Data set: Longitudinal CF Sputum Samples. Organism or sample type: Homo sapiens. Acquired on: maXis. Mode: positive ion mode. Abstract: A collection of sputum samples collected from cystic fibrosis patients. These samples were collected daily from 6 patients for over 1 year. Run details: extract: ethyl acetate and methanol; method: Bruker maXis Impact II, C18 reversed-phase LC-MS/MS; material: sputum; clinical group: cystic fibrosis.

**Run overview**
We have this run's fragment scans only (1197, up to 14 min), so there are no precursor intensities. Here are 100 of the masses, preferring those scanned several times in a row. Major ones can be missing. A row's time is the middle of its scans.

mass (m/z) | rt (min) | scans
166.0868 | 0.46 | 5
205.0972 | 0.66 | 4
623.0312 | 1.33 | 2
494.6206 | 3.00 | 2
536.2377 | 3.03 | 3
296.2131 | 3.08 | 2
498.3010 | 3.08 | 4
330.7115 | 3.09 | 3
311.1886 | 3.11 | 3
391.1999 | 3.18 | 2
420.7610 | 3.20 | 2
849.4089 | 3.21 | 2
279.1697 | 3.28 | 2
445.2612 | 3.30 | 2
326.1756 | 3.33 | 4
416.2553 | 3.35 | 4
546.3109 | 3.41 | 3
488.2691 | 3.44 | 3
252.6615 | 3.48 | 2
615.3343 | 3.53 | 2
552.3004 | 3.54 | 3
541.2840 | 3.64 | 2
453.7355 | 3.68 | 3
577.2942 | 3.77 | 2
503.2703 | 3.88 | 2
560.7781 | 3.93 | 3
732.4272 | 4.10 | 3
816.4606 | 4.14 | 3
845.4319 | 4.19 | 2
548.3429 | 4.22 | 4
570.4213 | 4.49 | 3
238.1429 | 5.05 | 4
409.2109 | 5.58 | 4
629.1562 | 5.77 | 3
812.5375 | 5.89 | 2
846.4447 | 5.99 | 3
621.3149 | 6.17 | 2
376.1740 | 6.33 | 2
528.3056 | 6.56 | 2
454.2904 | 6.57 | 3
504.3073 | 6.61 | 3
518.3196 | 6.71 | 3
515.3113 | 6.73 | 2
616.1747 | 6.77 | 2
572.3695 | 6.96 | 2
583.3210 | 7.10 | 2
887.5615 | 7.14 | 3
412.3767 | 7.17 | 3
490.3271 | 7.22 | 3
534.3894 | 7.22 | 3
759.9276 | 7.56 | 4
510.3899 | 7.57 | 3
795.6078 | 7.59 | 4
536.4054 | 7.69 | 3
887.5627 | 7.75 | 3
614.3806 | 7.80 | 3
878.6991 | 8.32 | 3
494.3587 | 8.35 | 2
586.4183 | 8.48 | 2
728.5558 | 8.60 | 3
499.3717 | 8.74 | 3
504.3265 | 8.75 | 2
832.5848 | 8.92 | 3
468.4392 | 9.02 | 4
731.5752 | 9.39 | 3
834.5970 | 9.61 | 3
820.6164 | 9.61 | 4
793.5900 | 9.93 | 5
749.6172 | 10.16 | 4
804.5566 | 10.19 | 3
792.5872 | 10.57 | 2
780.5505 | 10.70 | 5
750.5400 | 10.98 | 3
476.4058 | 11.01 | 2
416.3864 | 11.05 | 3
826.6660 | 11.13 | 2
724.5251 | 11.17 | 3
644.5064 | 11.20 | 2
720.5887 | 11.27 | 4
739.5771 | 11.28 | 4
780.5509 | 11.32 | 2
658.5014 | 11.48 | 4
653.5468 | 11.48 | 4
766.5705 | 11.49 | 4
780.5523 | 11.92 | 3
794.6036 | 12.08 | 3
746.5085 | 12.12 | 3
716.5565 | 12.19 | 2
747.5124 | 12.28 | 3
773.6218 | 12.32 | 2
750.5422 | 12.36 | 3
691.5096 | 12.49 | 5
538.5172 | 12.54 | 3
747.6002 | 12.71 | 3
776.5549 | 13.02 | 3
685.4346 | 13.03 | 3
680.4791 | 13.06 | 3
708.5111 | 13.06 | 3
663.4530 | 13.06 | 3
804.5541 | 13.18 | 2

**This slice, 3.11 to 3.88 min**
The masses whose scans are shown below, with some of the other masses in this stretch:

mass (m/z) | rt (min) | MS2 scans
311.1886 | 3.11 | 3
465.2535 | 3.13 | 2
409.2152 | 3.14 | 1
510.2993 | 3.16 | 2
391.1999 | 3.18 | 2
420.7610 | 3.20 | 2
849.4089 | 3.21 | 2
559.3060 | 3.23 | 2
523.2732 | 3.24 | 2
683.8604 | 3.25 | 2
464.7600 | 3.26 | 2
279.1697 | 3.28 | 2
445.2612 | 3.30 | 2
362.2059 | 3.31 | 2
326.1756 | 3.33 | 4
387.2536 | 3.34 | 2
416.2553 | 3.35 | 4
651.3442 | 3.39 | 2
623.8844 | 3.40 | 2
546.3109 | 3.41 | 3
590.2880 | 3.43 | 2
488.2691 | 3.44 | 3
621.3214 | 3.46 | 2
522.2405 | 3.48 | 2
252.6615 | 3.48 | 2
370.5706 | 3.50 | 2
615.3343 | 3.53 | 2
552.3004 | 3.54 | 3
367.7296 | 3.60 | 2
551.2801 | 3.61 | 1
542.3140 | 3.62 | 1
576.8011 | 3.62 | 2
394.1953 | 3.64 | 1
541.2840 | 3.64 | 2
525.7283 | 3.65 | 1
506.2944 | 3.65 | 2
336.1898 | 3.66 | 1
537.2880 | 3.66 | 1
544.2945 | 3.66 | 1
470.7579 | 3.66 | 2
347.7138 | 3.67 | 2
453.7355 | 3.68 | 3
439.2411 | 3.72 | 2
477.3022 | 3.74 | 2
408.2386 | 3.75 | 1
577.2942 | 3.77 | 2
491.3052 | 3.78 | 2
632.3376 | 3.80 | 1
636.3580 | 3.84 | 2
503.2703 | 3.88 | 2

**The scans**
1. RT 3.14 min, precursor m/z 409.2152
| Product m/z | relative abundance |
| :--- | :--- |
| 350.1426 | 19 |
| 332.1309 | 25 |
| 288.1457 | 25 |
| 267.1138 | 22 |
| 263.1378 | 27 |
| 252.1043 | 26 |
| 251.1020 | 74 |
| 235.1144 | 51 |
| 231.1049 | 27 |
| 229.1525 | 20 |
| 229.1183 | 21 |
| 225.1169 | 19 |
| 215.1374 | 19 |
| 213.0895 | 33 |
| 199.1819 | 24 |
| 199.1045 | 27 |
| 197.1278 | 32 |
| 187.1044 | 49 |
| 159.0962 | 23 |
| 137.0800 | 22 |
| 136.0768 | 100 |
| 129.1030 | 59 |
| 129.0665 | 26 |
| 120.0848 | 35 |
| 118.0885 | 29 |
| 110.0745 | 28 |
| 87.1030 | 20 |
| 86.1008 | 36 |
Losses from the precursor: C3H9N to 350.1426, C6H12O6 to 229.1525.

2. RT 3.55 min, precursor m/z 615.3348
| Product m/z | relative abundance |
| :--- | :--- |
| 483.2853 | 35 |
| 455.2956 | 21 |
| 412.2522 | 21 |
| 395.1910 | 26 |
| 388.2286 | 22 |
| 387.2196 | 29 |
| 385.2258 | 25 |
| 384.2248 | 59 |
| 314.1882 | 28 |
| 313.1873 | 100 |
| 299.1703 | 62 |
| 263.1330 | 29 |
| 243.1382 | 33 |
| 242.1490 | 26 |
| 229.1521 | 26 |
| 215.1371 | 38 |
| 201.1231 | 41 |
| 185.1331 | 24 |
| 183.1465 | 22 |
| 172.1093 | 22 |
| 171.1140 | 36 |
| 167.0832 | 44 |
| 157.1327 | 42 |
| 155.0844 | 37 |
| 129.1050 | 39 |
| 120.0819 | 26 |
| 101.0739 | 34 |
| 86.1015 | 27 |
Best ion formula, uncertain: C27H47N6O10+. This scan alone may not settle the call. Estimated probability 0.71.
Assigned peaks: 155.0844 C12H11+; 157.1327 C8H17N2O+; 201.1231 C9H17N2O3+; 242.1490 C11H20N3O3+; 243.1382 C16H19O2+; 263.1330 C9H19N4O5+; 313.1873 C14H25N4O4+; 388.2286 C14H34N3O9+; 483.2853 C26H37N5O4+•

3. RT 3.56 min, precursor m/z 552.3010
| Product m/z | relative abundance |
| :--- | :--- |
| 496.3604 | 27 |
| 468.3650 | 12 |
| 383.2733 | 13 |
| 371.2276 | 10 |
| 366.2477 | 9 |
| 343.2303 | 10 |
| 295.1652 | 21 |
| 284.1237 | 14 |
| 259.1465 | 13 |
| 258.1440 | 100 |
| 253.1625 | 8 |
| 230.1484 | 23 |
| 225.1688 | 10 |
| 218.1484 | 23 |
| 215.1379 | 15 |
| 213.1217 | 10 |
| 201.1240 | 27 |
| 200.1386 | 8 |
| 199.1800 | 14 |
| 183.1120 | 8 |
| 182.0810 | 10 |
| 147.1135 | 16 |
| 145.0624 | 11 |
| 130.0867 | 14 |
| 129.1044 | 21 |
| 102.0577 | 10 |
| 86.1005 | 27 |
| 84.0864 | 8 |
Best ion formula, uncertain: C26H42N5O8+. Estimated probability 0.56.
Assigned peaks: 130.0867 C6H12NO2+; 145.0624 C8H7N3+•; 182.0810 C9H12NO3+; 183.1120 C9H15N2O2+; 199.1800 C11H23N2O+; 200.1386 C9H18N3O2+; 201.1240 C9H17N2O3+; 215.1379 C10H19N2O3+; 218.1484 C9H20N3O3+; 230.1484 C10H20N3O3+; 258.1440 C11H20N3O4+; 284.1237 C12H18N3O5+; 295.1652 C15H23N2O4+; 371.2276 C17H31N4O5+ loss of C9H11NO3

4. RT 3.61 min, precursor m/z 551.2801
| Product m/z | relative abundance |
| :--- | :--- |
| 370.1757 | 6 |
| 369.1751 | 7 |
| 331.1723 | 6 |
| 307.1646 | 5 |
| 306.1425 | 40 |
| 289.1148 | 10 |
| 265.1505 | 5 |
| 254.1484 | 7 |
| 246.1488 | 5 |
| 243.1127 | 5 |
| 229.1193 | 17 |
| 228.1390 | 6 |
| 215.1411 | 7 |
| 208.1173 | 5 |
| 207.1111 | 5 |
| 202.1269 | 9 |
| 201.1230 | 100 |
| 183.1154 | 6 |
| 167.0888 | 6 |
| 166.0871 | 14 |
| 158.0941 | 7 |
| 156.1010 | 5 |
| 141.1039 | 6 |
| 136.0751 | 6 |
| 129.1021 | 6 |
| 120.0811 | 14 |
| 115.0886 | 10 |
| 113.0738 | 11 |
Likely formula C25H38N6O8 ([M+H]+, ion C25H39N6O8+). Estimated probability 0.79.
Assigned peaks: 120.0811 C8H10N+; 129.1021 C6H13N2O+; 136.0751 C8H10NO+; 156.1010 C8H14NO2+; 183.1154 C14H15+; 201.1230 C9H17N2O3+; 208.1173 C8H18NO5+; 229.1193 C11H13N6+; 243.1127 C14H15N2O2+; 246.1488 C15H20NO2+; 254.1484 C12H20N3O3+; 265.1505 C9H21N4O5+; 307.1646 C16H23N2O4+; 331.1723 C12H23N6O5+; 369.1751 C16H25N4O6+ loss of C9H14N2O2; 370.1757 C20H24N3O4+ loss of C5H15N3O4

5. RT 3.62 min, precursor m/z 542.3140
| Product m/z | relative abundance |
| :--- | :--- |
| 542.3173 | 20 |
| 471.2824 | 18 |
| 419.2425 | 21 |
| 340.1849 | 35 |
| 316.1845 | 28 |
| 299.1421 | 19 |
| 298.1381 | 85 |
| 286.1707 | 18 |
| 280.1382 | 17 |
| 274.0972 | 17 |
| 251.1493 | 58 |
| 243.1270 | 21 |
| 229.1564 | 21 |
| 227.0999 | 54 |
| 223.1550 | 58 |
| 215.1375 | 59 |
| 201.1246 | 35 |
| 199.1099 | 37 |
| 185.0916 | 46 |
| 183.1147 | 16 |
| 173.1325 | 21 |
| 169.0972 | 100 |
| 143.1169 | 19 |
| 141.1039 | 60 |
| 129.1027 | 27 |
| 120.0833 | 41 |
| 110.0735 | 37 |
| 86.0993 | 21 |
Likely formula C25H43N5O8 ([M+H]+, ion C25H44N5O8+). This scan alone may not settle the call. Estimated probability 0.73.
Assigned peaks: 129.1027 C6H13N2O+; 143.1169 C7H15N2O+; 169.0972 C8H13N2O2+; 173.1325 C13H17+; 185.0916 C8H13N2O3+; 199.1099 C12H13N3+•; 201.1246 C12H15N3+•; 215.1375 C10H19N2O3+; 223.1550 C11H19N4O+; 229.1564 C14H19N3+•; 286.1707 C8H24N5O6+; 298.1381 C13H20N3O5+; 316.1845 C14H26N3O5+; 340.1849 C16H26N3O5+; 542.3173 C25H44N5O8+ (precursor)

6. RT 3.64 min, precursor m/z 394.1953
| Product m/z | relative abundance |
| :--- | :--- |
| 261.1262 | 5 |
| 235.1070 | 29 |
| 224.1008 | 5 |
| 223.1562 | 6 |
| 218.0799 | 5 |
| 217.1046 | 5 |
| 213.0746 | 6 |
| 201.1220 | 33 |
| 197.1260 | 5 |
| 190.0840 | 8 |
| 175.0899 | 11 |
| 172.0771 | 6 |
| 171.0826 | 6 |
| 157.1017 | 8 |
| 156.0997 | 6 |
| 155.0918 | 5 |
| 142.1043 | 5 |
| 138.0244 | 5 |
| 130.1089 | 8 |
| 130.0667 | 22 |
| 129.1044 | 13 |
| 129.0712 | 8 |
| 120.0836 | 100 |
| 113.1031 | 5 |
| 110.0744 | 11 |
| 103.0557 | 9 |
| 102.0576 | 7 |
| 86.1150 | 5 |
Best ion formula, uncertain: C19H28N3O6+. Some main peaks are unassigned, so the spectrum may be mixed.

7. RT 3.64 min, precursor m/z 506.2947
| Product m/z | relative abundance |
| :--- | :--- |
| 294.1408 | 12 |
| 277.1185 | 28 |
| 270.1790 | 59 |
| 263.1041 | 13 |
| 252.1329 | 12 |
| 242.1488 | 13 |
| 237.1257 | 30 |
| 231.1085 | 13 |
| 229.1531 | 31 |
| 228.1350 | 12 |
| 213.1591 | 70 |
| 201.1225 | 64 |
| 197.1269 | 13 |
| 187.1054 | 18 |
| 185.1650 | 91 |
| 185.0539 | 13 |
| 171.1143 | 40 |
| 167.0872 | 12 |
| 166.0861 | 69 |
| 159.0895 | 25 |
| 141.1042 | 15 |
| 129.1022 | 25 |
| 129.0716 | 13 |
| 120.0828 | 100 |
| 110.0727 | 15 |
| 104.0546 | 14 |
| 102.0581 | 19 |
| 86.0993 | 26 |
Likely formula C25H39N5O6 ([M+H]+, ion C25H40N5O6+). Estimated probability 0.83. Class: Polypeptides.
Assigned peaks: 129.1022 C6H13N2O+; 166.0861 C9H12NO2+; 185.0539 C5H7N5O3+•; 185.1650 C10H21N2O+; 201.1225 C9H17N2O3+; 213.1591 C11H21N2O2+; 229.1531 C11H21N2O3+; 231.1085 C8H15N4O4+; 242.1488 C11H20N3O3+; 252.1329 C12H18N3O3+; 263.1041 C16H13N3O+•; 270.1790 C13H24N3O3+; 277.1185 C14H17N2O4+; 294.1408 C9H20N5O6+

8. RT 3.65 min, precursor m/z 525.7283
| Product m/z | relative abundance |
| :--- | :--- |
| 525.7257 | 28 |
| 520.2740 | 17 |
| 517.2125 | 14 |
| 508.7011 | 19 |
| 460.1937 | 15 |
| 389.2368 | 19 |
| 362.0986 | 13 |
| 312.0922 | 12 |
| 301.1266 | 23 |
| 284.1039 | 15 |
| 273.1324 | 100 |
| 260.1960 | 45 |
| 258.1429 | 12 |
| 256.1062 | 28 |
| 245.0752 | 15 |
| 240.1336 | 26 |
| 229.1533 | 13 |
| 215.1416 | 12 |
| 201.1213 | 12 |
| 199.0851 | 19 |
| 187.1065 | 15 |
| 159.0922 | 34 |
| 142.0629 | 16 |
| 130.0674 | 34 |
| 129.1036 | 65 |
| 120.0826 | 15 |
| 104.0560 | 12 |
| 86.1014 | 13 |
Losses from the precursor: NH3 to 508.7011.

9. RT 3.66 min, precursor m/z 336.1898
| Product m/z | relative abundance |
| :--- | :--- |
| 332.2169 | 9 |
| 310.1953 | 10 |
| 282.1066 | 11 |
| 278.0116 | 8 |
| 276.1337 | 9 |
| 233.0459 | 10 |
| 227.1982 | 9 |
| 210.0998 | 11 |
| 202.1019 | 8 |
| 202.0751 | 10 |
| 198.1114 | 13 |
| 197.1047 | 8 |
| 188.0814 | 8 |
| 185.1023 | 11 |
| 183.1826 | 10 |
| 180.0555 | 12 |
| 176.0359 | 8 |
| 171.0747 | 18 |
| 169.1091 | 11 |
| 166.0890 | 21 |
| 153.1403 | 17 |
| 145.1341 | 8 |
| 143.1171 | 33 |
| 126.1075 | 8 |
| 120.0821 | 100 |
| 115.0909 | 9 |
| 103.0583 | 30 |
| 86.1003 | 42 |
Best ion formula, uncertain: C17H26N3O4+.

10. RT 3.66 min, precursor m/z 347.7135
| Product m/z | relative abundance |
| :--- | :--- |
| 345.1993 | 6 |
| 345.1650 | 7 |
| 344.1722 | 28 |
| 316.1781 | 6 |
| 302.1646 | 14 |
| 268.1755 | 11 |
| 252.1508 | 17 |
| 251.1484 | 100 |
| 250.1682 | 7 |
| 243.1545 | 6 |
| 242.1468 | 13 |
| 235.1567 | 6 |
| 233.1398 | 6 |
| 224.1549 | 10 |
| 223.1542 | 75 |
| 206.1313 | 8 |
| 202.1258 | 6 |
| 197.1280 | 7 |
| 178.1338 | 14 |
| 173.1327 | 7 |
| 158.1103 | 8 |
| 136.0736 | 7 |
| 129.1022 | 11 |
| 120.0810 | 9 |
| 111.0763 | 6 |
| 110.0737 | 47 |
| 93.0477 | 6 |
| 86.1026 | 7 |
Small ions: 129.1022 C6H13N2O+, 120.0810 C8H10N+.

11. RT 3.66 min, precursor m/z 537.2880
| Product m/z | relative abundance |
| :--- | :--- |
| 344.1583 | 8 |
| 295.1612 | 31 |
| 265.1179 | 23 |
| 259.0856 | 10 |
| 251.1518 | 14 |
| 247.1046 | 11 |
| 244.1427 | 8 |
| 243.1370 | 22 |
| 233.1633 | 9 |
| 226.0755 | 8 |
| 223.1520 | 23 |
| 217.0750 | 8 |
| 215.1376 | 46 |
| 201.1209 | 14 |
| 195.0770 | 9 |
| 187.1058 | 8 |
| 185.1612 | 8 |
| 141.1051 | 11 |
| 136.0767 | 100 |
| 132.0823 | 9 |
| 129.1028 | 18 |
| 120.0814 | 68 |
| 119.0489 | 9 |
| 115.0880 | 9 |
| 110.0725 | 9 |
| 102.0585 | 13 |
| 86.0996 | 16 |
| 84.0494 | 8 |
Likely formula C26H40N4O8 ([M+H]+, ion C26H41N4O8+). Estimated probability 0.94.
Assigned peaks: 119.0489 C8H7O+; 120.0814 C8H10N+; 129.1028 C6H13N2O+; 195.0770 C9H11N2O3+; 215.1376 C10H19N2O3+; 217.0750 C15H9N2+; 233.1633 C14H21N2O+; 243.1370 C16H19O2+; 251.1518 C14H21NO3+•; 259.0856 C17H11N2O+; 265.1179 C13H17N2O4+; 295.1612 C10H23N4O6+; 344.1583 C18H22N3O4+ loss of C8H19NO4

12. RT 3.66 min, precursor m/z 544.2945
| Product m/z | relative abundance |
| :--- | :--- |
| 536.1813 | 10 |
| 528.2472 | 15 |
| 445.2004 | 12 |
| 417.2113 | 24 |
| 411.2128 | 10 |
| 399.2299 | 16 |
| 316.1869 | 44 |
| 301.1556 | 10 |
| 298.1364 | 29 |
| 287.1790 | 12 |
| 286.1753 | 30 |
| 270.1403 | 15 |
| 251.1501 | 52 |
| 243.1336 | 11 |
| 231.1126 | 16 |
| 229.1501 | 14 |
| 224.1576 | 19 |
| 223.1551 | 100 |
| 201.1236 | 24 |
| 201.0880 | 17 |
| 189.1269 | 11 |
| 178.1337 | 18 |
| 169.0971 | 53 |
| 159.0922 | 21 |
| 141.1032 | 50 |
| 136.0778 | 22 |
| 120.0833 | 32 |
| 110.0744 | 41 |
Best ion formula, uncertain: C24H42N5O9+. This scan alone may not settle the call. Estimated probability 0.74.
Assigned peaks: 159.0922 C10H11N2+; 169.0971 C8H13N2O2+; 178.1337 C10H16N3+; 189.1269 C13H17O+; 201.0880 C11H11N3O+•; 201.1236 C9H17N2O3+; 223.1551 C11H19N4O+; 231.1126 C13H15N2O2+; 243.1336 C11H19N2O4+; 251.1501 C12H19N4O2+; 270.1403 C7H20N5O6+; 286.1753 C13H24N3O4+; 316.1869 C14H26N3O5+; 411.2128 C20H31N2O7+ loss of C4H11N3O2

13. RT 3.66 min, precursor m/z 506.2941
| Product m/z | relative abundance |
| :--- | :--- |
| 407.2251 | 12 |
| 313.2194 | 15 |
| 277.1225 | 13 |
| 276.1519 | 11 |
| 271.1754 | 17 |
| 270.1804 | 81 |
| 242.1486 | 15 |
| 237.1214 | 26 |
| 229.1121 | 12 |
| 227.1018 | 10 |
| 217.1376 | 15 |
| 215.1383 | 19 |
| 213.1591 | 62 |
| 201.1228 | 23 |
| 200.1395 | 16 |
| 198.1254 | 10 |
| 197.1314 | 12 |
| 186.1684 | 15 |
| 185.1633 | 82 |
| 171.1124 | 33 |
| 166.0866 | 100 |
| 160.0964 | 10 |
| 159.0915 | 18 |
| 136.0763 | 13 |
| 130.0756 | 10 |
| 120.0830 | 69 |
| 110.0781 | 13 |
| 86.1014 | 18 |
Likely formula C25H39N5O6 ([M+H]+, ion C25H40N5O6+). Estimated probability 0.84. Class: Polypeptides.
Assigned peaks: 136.0763 C8H10NO+; 159.0915 C10H11N2+; 160.0964 C7H14NO3+; 166.0866 C9H12NO2+; 171.1124 C8H15N2O2+; 197.1314 C15H17+; 200.1395 C9H18N3O2+; 201.1228 C9H17N2O3+; 213.1591 C11H21N2O2+; 215.1383 C10H19N2O3+; 227.1018 C10H15N2O4+; 242.1486 C11H20N3O3+; 270.1804 C13H24N3O3+; 271.1754 C12H23N4O3+; 277.1225 C19H17O2+

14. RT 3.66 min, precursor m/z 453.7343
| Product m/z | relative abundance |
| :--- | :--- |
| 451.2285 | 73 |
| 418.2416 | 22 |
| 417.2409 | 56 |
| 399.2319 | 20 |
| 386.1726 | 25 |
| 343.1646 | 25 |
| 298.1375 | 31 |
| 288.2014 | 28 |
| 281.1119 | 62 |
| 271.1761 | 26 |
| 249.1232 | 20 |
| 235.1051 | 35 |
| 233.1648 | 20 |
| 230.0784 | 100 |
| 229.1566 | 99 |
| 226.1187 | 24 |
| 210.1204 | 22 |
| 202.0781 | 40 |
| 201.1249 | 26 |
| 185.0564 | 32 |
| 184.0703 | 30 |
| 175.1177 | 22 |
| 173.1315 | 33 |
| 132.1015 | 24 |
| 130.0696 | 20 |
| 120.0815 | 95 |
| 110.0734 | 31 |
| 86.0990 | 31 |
Small ions: 173.1315 C13H17+.

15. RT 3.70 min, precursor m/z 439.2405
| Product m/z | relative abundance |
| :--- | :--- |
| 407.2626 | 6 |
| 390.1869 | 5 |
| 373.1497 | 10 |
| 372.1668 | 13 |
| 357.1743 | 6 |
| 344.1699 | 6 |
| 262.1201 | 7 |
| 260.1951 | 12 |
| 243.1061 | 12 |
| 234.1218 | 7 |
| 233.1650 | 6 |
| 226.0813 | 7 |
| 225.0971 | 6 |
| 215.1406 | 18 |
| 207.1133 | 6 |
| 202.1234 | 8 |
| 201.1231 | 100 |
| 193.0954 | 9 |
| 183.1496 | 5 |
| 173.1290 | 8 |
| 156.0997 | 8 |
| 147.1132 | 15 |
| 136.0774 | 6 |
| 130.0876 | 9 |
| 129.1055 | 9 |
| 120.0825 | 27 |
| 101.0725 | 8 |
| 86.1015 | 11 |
Best ion formula, uncertain: C22H35N2O7+. This scan alone may not settle the call. Estimated probability 0.63.
Assigned peaks: 147.1132 C6H15N2O2+; 183.1496 C10H19N2O+; 201.1231 C9H17N2O3+; 207.1133 C11H15N2O2+; 225.0971 C8H17O7+; 233.1650 C14H21N2O+; 344.1699 C16H26NO7+ loss of C6H9N

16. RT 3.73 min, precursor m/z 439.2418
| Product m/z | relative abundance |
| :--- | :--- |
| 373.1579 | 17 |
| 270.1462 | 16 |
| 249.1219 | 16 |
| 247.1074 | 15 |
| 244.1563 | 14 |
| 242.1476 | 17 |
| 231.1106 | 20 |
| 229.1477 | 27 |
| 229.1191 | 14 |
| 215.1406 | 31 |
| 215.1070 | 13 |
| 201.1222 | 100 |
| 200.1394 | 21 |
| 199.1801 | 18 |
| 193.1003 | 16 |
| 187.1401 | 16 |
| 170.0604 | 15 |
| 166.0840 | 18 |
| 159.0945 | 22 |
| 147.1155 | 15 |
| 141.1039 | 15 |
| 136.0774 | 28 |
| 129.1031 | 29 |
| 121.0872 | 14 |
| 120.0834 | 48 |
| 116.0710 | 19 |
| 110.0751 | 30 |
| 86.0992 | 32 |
Best ion formula, uncertain: C22H35N2O7+. This scan alone may not settle the call.

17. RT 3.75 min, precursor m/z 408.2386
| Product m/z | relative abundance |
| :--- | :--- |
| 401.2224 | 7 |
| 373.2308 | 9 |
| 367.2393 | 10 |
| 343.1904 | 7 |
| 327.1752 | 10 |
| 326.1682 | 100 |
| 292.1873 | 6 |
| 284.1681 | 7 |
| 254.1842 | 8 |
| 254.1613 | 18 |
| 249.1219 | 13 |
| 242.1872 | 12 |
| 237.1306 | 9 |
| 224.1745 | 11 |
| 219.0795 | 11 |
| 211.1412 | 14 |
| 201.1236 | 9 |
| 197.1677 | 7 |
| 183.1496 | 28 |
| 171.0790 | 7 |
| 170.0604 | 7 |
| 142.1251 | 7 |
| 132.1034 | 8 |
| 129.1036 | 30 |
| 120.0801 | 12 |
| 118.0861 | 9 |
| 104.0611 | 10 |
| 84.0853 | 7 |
Small ions: 120.0801 C8H10N+, 118.0861 C5H12NO2+.

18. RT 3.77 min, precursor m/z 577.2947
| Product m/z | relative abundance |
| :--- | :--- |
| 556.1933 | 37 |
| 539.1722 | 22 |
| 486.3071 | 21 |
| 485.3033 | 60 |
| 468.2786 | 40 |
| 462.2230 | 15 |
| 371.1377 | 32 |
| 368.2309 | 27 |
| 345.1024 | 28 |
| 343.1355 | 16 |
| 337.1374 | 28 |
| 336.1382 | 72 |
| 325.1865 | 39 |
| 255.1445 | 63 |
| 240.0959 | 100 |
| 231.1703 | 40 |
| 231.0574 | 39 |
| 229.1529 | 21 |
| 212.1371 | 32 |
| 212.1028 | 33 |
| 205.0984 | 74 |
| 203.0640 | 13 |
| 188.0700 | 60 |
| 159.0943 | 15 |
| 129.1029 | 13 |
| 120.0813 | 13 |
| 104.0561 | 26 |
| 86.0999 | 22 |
Small ions: 120.0813 C8H10N+.

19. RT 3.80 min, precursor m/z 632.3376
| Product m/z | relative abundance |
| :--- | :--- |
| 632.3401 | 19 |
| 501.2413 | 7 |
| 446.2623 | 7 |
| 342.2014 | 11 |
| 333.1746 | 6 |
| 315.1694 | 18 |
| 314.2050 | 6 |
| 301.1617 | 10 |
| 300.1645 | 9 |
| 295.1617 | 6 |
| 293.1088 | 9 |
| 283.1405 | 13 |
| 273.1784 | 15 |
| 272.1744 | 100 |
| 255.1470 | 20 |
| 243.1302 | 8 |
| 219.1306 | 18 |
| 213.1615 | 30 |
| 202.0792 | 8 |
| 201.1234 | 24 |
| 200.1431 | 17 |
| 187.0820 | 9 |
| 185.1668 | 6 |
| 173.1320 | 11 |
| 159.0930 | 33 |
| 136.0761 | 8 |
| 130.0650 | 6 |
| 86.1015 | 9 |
Best ion formula, uncertain: C30H46N7O8+. Estimated probability 0.72.
Assigned peaks: 130.0650 C9H8N+; 136.0761 C8H10NO+; 173.1320 C13H17+; 187.0820 C6H11N4O3+; 200.1431 C14H18N+; 201.1234 C9H17N2O3+; 243.1302 C6H19N4O6+; 272.1744 C16H22N3O+; 293.1088 C9H17N4O7+; 301.1617 C11H21N6O4+; 315.1694 C18H23N2O3+; 632.3401 C30H46N7O8+ (precursor)

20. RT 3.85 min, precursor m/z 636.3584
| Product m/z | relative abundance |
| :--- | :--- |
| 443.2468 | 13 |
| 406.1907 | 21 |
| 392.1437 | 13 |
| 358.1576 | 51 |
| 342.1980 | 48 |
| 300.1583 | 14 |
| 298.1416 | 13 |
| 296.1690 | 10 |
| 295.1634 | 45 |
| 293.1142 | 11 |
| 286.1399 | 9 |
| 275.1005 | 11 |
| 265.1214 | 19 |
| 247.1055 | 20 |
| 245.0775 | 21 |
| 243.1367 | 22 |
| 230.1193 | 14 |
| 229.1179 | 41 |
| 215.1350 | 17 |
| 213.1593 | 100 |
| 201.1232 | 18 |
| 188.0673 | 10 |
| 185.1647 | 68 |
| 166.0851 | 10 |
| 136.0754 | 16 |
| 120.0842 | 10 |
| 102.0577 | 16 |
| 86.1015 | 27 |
Best ion formula, uncertain: C31H50N5O9+. Estimated probability 0.80.
Ranked candidates: CCC(C)C(NC(=O)C(CCC(=O)O)NC(=O)C(N)C(C)C)C(=O)NC(CC(C)C)C(=O)NC(Cc1ccc(O)cc1)C(=O)O as [M+H]+ 0.07; CC(C)CC(NC(=O)CCC(=O)O)C(=O)NC(CC(C)C)C(=O)NC(C(=O)NC(Cc1ccc(O)cc1)C(=O)C=O)C(C)C as [M+NH4]+ 0.04; CC(C)CC(N)C(=O)NC(C(=O)NC(CCC(=O)O)C(=O)NC(Cc1ccc(O)cc1)C(=O)NC(CC(C)C)C(=O)O)C(C)C as [M+H]+ (in silico) 0.04; CC(C)CC(NC(=O)C(N)CCC(=O)O)C(=O)NC(C(=O)NC(CC(C)C)C(=O)NC(Cc1ccc(O)cc1)C(=O)O)C(C)C as [M+H]+ (in silico) 0.03; something else 0.82
Assigned peaks: 136.0754 C8H10NO+; 166.0851 C9H12NO2+; 185.1647 C10H21N2O+; 201.1232 C9H17N2O3+; 213.1593 C11H21N2O2+; 229.1179 C10H17N2O4+; 243.1367 C16H19O2+; 245.0775 C9H13N2O6+; 265.1214 C18H17O2+; 286.1399 C12H20N3O5+; 293.1142 C17H15N3O2+•; 295.1634 C15H23N2O4+; 300.1583 C18H22NO3+; 342.1980 C11H28N5O7+; 358.1576 C10H24N5O9+; 392.1437 C18H22N3O7+; 406.1907 C15H28N5O8+; 443.2468 C20H35N4O7+ loss of C11H15NO2

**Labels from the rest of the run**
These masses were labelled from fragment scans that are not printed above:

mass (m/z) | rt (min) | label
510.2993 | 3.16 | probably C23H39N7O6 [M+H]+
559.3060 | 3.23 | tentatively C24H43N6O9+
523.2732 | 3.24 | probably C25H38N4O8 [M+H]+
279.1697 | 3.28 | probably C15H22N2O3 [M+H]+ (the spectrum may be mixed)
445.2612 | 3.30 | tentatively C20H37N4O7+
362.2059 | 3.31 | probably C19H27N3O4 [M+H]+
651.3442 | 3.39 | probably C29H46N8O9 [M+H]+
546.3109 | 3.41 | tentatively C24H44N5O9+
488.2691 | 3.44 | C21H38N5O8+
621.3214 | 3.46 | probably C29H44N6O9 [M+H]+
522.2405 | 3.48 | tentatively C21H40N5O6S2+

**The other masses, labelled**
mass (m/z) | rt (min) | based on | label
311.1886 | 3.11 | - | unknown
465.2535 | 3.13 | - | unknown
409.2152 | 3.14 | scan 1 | unknown
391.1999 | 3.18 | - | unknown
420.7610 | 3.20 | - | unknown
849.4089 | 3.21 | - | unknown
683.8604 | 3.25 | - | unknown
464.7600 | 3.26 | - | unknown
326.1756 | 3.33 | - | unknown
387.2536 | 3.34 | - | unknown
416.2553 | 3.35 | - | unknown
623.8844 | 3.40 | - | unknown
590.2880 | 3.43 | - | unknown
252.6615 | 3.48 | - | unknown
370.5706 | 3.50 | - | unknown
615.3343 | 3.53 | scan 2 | tentatively C27H47N6O10+
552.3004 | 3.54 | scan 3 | tentatively C26H42N5O8+
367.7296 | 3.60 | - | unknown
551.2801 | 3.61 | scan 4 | probably C25H38N6O8 [M+H]+
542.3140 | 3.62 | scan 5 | probably C25H43N5O8 [M+H]+
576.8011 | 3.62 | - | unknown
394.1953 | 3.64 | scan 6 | tentatively C19H28N3O6+ (the spectrum may be mixed)
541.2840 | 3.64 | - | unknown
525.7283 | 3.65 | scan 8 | unknown
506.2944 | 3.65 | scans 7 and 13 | probably C25H39N5O6 [M+H]+
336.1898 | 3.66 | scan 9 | tentatively C17H26N3O4+
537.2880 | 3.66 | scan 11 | probably C26H40N4O8 [M+H]+
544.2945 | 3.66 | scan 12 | tentatively C24H42N5O9+
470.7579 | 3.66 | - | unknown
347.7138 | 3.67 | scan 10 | unknown
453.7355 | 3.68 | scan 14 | unknown
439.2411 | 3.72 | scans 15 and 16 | tentatively C22H35N2O7+
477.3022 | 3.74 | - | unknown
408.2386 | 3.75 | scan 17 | unknown
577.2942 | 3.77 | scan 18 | unknown
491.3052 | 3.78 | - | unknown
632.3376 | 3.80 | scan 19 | tentatively C30H46N7O8+
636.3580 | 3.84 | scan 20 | tentatively C31H50N5O9+
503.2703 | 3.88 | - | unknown